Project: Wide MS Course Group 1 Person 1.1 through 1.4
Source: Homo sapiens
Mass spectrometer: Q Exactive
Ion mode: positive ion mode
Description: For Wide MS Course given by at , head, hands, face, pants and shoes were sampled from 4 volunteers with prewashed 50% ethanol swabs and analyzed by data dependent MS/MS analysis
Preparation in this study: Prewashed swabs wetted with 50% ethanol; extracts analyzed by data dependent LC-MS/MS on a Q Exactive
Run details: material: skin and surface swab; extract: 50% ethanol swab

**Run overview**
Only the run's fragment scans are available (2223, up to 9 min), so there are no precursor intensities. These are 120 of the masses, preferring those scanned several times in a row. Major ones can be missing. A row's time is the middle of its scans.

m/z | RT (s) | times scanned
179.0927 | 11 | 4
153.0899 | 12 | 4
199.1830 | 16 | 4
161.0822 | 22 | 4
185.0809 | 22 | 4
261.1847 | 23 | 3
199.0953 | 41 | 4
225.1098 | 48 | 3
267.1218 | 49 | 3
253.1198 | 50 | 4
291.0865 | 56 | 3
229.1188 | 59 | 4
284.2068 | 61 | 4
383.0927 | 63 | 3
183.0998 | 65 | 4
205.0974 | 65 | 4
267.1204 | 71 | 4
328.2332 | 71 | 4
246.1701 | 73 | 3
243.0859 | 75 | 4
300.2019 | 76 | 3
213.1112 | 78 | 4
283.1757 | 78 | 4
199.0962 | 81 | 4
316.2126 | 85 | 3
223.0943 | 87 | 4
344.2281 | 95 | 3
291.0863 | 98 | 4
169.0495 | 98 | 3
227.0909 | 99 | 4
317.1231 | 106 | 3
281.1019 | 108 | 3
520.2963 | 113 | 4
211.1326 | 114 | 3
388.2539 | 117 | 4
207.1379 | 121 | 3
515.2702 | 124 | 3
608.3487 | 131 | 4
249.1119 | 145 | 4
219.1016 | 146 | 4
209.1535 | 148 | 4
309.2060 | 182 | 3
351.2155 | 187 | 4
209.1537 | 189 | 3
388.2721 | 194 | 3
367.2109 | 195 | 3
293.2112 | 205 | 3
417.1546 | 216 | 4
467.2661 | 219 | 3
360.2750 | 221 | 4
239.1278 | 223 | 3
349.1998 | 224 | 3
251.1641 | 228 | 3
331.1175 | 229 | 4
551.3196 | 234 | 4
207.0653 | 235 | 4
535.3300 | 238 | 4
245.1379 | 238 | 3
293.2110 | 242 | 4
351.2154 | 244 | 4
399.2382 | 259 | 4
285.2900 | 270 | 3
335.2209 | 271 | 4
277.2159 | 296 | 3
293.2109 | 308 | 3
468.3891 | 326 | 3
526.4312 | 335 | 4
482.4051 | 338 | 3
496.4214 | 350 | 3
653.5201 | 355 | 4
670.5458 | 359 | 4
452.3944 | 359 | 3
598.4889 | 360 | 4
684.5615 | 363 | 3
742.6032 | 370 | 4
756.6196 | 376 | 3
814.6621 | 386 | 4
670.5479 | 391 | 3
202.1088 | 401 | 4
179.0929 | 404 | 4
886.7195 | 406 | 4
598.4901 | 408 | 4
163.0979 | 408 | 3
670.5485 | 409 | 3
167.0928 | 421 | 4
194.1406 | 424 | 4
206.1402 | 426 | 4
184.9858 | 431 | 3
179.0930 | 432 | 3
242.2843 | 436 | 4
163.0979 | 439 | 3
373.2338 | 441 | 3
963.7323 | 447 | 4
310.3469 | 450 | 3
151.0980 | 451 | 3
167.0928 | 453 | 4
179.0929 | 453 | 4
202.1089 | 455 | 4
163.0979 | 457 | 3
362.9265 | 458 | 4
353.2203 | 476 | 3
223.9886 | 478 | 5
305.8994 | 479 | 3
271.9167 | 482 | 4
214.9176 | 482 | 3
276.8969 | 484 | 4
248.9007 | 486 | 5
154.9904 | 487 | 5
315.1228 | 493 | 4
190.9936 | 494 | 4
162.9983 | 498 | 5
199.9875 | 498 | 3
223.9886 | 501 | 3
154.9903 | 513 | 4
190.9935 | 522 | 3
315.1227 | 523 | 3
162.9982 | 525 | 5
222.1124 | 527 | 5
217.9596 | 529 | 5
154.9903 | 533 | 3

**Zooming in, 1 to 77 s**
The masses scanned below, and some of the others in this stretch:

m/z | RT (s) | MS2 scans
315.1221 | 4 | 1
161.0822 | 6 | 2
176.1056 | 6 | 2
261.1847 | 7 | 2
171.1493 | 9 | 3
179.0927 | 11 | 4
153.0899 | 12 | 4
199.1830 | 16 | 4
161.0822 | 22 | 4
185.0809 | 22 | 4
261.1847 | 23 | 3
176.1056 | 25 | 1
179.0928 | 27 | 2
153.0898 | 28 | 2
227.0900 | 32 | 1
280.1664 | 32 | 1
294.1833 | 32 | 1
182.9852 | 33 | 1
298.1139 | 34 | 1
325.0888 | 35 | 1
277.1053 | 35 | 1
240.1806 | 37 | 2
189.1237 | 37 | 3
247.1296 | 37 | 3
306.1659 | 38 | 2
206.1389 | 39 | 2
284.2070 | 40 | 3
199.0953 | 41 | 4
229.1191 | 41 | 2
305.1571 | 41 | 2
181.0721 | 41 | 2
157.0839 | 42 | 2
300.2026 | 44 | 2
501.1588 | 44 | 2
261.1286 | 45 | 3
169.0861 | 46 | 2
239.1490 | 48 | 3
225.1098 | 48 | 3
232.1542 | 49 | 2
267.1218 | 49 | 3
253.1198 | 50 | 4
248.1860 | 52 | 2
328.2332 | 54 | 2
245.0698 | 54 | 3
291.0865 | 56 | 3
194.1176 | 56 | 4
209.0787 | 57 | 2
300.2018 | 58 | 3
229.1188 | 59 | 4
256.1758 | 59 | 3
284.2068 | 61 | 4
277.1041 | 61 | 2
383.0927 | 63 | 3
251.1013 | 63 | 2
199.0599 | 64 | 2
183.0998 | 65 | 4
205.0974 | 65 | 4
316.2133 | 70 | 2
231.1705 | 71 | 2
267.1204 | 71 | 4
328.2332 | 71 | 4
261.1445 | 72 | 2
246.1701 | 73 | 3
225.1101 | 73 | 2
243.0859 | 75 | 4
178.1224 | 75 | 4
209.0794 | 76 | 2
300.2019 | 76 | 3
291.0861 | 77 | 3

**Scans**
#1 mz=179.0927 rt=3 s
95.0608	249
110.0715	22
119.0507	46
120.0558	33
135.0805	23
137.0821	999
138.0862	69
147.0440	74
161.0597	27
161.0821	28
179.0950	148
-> C8H11N4O+; most likely C8H10N4O as [M+H]+. No structure assigned. This scan alone may not settle the call. Confidence 0.85.
Peak assignments:
  179.0950 C8H11N4O+ (precursor)
  137.0821 C6H9N4+ (loss of C2H2O)
  95.0608 C5H7N2+ (loss of C3H4N2O)

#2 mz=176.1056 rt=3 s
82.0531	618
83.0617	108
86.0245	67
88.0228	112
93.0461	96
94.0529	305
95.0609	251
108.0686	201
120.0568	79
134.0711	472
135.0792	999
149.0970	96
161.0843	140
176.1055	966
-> Best ion formula, uncertain: C9H15NNaO+. Another ion of the same compound would help confirm this.

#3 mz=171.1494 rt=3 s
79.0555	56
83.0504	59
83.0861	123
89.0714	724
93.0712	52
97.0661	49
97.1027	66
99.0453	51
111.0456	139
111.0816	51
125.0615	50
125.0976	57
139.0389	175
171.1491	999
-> C9H19N2O+; most likely C9H18N2O as [M+H]+. No structure assigned. Confidence 0.90.
Peak assignments:
  171.1491 C9H19N2O+ (precursor)
  89.0714 C3H9N2O+ (loss of C6H10)
  83.0861 C6H11+ (loss of C3H8N2O)
Structure candidates for C9H18N2O [M+H]+, most likely first:
  25% 3-Cyclohexyl-1,1-dimethylurea, CN(C)C(=O)NC1CCCCC1
  5% 1-Cyclohexyl-3-ethylurea, CCNC(=O)NC1CCCCC1
  70% something else

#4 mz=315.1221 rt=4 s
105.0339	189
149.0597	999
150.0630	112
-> Tentatively Diethylene glycol dibenzoate, O=C(OCCOCCOC(=O)c1ccccc1)c1ccccc1 (C18H18O5, [M+H]+). Confidence 0.52.
Peak assignments:
  149.0597 C9H9O2+ (loss of C9H10O3)
  105.0339 C7H5O+
Structure candidates for C18H18O5 [M+H]+, most likely first:
  52% Diethylene glycol dibenzoate, O=C(OCCOCCOC(=O)c1ccccc1)c1ccccc1
  48% something else

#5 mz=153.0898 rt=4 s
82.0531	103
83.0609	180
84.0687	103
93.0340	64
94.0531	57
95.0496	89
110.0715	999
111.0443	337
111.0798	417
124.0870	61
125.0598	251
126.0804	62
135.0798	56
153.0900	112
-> Precursor loses C2H4 to 125.0598, C2H2O to 111.0798. Small ions: 124.0870 C6H10N3+, 111.0443 C6H7O2+, 95.0496 C6H7O+, 93.0340 C6H5O+, 83.0609 C4H7N2+.

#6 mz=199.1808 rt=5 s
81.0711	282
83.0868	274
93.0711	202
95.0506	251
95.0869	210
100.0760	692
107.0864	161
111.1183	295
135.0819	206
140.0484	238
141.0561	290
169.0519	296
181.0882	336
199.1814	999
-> Best ion formula, uncertain: C11H23N2O+. Another ion of the same compound would help confirm this.

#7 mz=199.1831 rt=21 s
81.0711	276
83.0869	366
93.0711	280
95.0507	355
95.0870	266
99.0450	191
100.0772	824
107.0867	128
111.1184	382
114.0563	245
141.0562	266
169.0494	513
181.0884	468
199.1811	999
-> No confident match or formula.

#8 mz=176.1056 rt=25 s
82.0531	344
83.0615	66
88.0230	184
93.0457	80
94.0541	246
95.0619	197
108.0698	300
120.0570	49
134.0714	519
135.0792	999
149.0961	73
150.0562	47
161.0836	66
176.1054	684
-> Best ion formula, uncertain: C9H15NNaO+. Another ion of the same compound would help confirm this.

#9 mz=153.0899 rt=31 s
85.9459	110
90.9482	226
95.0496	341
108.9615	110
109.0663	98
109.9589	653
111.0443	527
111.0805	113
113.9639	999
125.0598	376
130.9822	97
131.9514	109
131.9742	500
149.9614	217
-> Reads as inorganic or metal-containing ion. This scan alone may not settle the call. Confidence 0.78.

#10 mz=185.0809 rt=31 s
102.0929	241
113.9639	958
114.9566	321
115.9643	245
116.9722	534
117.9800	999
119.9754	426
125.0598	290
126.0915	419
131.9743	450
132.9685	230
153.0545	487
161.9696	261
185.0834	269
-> C9H13O4+; most likely C9H12O4 as [M+H]+. No structure assigned. Some main peaks are unassigned, so the spectrum may be mixed.

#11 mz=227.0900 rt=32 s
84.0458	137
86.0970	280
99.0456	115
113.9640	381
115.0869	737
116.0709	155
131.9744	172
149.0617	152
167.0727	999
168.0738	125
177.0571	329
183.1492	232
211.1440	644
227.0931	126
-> Small ions: 116.0709 C5H10NO2+, 115.0869 C5H11N2O+.

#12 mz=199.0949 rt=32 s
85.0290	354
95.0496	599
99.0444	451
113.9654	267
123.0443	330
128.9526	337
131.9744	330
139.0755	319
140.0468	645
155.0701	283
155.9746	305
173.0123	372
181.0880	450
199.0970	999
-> Small ions: 123.0443 C7H7O2+, 99.0444 C5H7O2+.

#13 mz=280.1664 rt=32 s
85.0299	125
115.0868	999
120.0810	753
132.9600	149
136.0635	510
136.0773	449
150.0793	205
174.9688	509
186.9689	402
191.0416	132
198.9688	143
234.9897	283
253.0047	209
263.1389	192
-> Best ion formula, uncertain: C14H22N3O3+. Confidence 0.63.
Peak assignments:
  263.1389 C14H19N2O3+ (loss of NH3)
  150.0793 C8H10N2O+•
  136.0635 C7H8N2O+•
  120.0810 C8H10N+ (loss of C6H12N2O3)
  115.0868 C5H11N2O+ (loss of C9H11NO2)

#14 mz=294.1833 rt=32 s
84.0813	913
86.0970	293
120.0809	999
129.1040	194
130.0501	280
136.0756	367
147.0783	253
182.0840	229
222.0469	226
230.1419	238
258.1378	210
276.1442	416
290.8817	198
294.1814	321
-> Small ions: 130.0501 C5H8NO3+, 120.0809 C8H10N+, 86.0970 C5H12N+, 84.0813 C5H10N+.

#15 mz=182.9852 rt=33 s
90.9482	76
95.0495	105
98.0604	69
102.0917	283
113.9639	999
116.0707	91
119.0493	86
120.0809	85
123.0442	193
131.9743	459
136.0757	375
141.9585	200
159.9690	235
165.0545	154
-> Reads as iron adduct ion (FeC5H7N2O2+). Confidence 0.77.

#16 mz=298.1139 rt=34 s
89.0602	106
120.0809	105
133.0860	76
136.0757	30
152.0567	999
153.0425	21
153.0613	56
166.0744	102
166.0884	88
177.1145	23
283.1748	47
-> Best ion formula, uncertain: C11H16N5O5+. Confidence 0.65.
Peak assignments:
  166.0744 C8H10N2O2+•
  152.0567 C5H6N5O+ (loss of C6H10O4)
  133.0860 C6H13O3+ (loss of C5H3N5O2)
  120.0809 C8H10N+ (loss of C3H6N4O5)
  89.0602 C4H9O2+

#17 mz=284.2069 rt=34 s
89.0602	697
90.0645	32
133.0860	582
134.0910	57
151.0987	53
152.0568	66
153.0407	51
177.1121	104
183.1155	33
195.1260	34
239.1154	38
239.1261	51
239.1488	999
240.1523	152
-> Tentatively 3,6,9,12,15-Pentaoxaheptadecan-1-ol, CCOCCOCCOCCOCCOCCO (C12H26O6, [M+NH4]+). Confidence 0.54.
Peak assignments:
  239.1488 C10H23O6+ (loss of C2H7N)
  133.0860 C6H13O3+
  89.0602 C4H9O2+
Structure candidates for C12H26O6 [M+NH4]+, most likely first:
  54% 3,6,9,12,15-Pentaoxaheptadecan-1-ol, CCOCCOCCOCCOCCOCCO
  46% something else

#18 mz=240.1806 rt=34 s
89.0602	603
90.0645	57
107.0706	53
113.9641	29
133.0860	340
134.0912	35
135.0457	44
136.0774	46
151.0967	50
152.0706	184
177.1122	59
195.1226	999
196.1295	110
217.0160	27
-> Likely 3,6,9,12-Tetraoxatetradecan-1-ol, CCOCCOCCOCCOCCO (C10H22O5, [M+NH4]+). Confidence 0.72.
Peak assignments:
  195.1226 C8H19O5+ (loss of C2H7N)
  177.1122 C8H17O4+
  151.0967 C6H15O4+ (piece *OCCOCCOCCO)
  107.0706 C4H11O3+ (piece *OCCOCCO)
  89.0602 C4H9O2+
Structure candidates for C10H22O5 [M+NH4]+, most likely first:
  72% 3,6,9,12-Tetraoxatetradecan-1-ol, CCOCCOCCOCCOCCO
  28% something else

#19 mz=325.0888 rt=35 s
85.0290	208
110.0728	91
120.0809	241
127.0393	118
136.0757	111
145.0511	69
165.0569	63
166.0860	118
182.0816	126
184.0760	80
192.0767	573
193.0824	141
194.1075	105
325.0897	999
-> Small ions: 127.0393 C6H7O3+, 120.0809 C8H10N+, 85.0290 C4H5O2+.

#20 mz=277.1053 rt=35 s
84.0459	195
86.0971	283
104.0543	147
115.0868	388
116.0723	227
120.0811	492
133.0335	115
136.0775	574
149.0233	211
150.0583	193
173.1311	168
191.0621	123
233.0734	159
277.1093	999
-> Small ions: 120.0811 C8H10N+, 115.0868 C5H11N2O+, 86.0971 C5H12N+.

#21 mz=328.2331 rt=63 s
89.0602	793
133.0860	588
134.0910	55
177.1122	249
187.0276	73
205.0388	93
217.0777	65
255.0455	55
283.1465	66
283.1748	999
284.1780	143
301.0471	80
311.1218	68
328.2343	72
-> Tentatively CCOCCOCCOCCOCCOCCOCCO (C14H30O7, [M+NH4]+). Confidence 0.60.
Peak assignments:
  328.2343 C14H34NO7+ (precursor)
  283.1748 C12H27O7+ (loss of C2H7N)
  177.1122 C8H17O4+
  133.0860 C6H13O3+
  89.0602 C4H9O2+
Structure candidates for C14H30O7 [M+NH4]+, most likely first:
  60% CCOCCOCCOCCOCCOCCOCCO
  40% something else

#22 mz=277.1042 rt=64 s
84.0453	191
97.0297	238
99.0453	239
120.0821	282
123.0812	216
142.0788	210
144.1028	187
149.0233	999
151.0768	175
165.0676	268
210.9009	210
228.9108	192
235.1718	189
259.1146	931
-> Small ions: 144.1028 C7H14NO2+, 123.0812 C8H11O+, 84.0453 C4H6NO+.

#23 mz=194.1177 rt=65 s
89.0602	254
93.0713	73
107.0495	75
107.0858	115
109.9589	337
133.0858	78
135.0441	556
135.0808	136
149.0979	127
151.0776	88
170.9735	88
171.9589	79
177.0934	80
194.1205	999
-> Precursor loses C3H9N to 135.0441. Small ions: 135.0808 C9H11O+, 107.0858 C8H11+, 107.0495 C7H7O+, 89.0602 C4H9O2+.

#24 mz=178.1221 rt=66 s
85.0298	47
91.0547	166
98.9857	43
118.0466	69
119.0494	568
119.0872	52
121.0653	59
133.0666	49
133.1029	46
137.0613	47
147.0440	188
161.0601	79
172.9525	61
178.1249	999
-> Precursor loses C3H9N to 119.0494. Small ions: 121.0653 C8H9O+, 91.0547 C7H7+.

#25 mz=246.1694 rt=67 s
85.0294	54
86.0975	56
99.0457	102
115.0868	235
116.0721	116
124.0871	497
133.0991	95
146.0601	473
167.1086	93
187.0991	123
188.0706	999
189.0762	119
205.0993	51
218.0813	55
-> Best ion formula, uncertain: C12H24NO4+. This scan alone may not settle the call. Some main peaks are unassigned, so the spectrum may be mixed.

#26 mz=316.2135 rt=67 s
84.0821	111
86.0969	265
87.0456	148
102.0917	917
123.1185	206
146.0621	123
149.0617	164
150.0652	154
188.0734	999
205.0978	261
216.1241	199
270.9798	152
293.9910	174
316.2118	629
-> Best ion formula, uncertain: C16H30NO5+. This scan alone may not settle the call. Some main peaks are unassigned, so the spectrum may be mixed.

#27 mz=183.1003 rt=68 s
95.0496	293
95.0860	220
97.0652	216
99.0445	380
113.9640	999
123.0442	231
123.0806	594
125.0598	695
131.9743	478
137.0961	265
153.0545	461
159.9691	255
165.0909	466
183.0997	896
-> Precursor loses H2O to 165.0909, CH2O2 to 137.0961. Small ions: 123.0806 C8H11O+, 123.0442 C7H7O2+, 99.0445 C5H7O2+, 97.0652 C6H9O+, 95.0860 C7H11+, 95.0496 C6H7O+.

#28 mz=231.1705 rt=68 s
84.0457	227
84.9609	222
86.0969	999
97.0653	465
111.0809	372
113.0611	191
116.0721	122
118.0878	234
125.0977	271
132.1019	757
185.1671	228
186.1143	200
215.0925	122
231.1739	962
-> Candidate ion formulas, none certain: C11H23N2O3+, score 0.59. Top candidate: [M+H]+ of C11H22N2O3. Assuming C11H23N2O3+: fragment formulas: 132.1019 C6H14NO2+, 111.0809 C7H11O+, 97.0653 C6H9O+, 86.0969 C5H12N+.

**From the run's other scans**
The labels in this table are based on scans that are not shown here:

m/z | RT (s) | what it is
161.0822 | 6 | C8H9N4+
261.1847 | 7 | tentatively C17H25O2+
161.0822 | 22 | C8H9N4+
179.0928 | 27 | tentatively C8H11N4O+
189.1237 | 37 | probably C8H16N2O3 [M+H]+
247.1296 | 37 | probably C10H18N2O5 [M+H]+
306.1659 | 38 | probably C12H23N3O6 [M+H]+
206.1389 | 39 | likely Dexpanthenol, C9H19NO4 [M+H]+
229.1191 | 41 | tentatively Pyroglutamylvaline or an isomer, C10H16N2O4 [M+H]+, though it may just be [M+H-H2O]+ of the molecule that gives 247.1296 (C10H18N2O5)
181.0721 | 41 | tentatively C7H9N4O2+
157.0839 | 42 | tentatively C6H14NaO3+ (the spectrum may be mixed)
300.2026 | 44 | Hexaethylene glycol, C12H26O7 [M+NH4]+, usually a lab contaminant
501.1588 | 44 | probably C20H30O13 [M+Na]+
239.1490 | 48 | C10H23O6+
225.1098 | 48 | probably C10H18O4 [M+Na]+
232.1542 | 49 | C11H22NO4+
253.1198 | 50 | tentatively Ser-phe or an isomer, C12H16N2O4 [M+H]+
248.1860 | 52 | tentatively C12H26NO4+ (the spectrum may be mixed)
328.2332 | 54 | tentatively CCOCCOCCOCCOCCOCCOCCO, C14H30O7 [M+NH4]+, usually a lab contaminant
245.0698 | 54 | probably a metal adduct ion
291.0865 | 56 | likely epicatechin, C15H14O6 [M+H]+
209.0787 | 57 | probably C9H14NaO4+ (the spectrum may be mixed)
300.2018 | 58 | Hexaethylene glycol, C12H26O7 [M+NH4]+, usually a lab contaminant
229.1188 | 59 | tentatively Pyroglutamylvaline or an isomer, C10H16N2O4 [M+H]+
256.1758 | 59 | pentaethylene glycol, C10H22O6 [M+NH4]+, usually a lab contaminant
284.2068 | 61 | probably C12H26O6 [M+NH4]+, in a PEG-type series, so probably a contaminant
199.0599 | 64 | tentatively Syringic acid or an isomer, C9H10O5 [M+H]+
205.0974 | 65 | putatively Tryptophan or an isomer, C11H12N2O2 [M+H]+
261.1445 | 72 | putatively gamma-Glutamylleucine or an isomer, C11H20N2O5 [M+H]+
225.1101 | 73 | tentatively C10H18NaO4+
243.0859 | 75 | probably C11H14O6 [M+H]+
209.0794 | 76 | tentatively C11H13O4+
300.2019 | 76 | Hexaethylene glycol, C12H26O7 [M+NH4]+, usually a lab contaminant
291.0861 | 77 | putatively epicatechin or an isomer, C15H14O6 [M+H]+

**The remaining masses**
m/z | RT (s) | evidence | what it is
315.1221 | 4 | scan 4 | tentatively Diethylene glycol dibenzoate, C18H18O5 [M+H]+, usually a lab contaminant
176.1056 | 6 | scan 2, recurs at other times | tentatively C9H15NNaO+ (perhaps background, or a peak's tail)
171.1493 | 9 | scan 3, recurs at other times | probably C9H18N2O [M+H]+ (perhaps background, or a peak's tail)
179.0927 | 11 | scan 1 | probably C8H10N4O [M+H]+
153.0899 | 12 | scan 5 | unlabelled
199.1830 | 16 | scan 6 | tentatively C11H23N2O+
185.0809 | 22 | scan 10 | probably C9H12O4 [M+H]+ (the spectrum may be mixed)
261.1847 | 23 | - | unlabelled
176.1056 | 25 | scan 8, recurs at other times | tentatively C9H15NNaO+ (perhaps background, or a peak's tail)
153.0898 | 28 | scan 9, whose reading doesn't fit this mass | unlabelled
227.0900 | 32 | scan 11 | unlabelled
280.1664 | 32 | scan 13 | tentatively C14H22N3O3+
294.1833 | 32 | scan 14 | unlabelled
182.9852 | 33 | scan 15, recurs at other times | probably an iron adduct ion (perhaps background, or a peak's tail)
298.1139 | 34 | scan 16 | tentatively C11H16N5O5+
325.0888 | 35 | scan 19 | unlabelled
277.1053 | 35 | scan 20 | unlabelled
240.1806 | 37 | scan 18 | likely 3,6,9,12-Tetraoxatetradecan-1-ol, C10H22O5 [M+NH4]+, usually a lab contaminant
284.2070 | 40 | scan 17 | tentatively 3,6,9,12,15-Pentaoxaheptadecan-1-ol, C12H26O6 [M+NH4]+, usually a lab contaminant
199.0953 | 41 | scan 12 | unlabelled
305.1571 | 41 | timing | probably [M+Na]+ of the molecule that gives 300.2026 (Hexaethylene glycol), usually a lab contaminant
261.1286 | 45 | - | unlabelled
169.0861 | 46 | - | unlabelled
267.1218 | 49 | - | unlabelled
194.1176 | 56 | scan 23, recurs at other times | unlabelled (perhaps background, or a peak's tail)
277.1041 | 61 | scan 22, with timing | probably [M+K]+ of the molecule that gives 256.1758 (pentaethylene glycol), usually a lab contaminant
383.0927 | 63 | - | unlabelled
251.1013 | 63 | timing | probably [M+Na]+ of the molecule that gives 229.1188 (tentatively Pyroglutamylvaline or an isomer)
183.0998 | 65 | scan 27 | unlabelled
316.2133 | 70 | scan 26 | tentatively C16H30NO5+ (the spectrum may be mixed)
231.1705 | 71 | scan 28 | unlabelled
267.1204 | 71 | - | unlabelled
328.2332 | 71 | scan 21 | tentatively CCOCCOCCOCCOCCOCCOCCO, C14H30O7 [M+NH4]+, usually a lab contaminant
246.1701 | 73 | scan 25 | tentatively C12H24NO4+ (the spectrum may be mixed)
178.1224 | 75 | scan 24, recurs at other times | unlabelled (perhaps background, or a peak's tail)

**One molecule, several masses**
- At 44 s, 2 masses probably come from one molecule, Hexaethylene glycol (C12H26O7), usually a lab contaminant: 300.2026 [M+NH4]+ and 305.1571 [M+Na]+.
- At 59 s, 2 masses probably come from one molecule, tentatively Pyroglutamylvaline or an isomer (C10H16N2O4): 229.1188 [M+H]+ and 251.1013 [M+Na]+.
- At 59 s, 2 masses probably come from one molecule, pentaethylene glycol (C10H22O6), usually a lab contaminant: 256.1758 [M+NH4]+ and 277.1041 [M+K]+.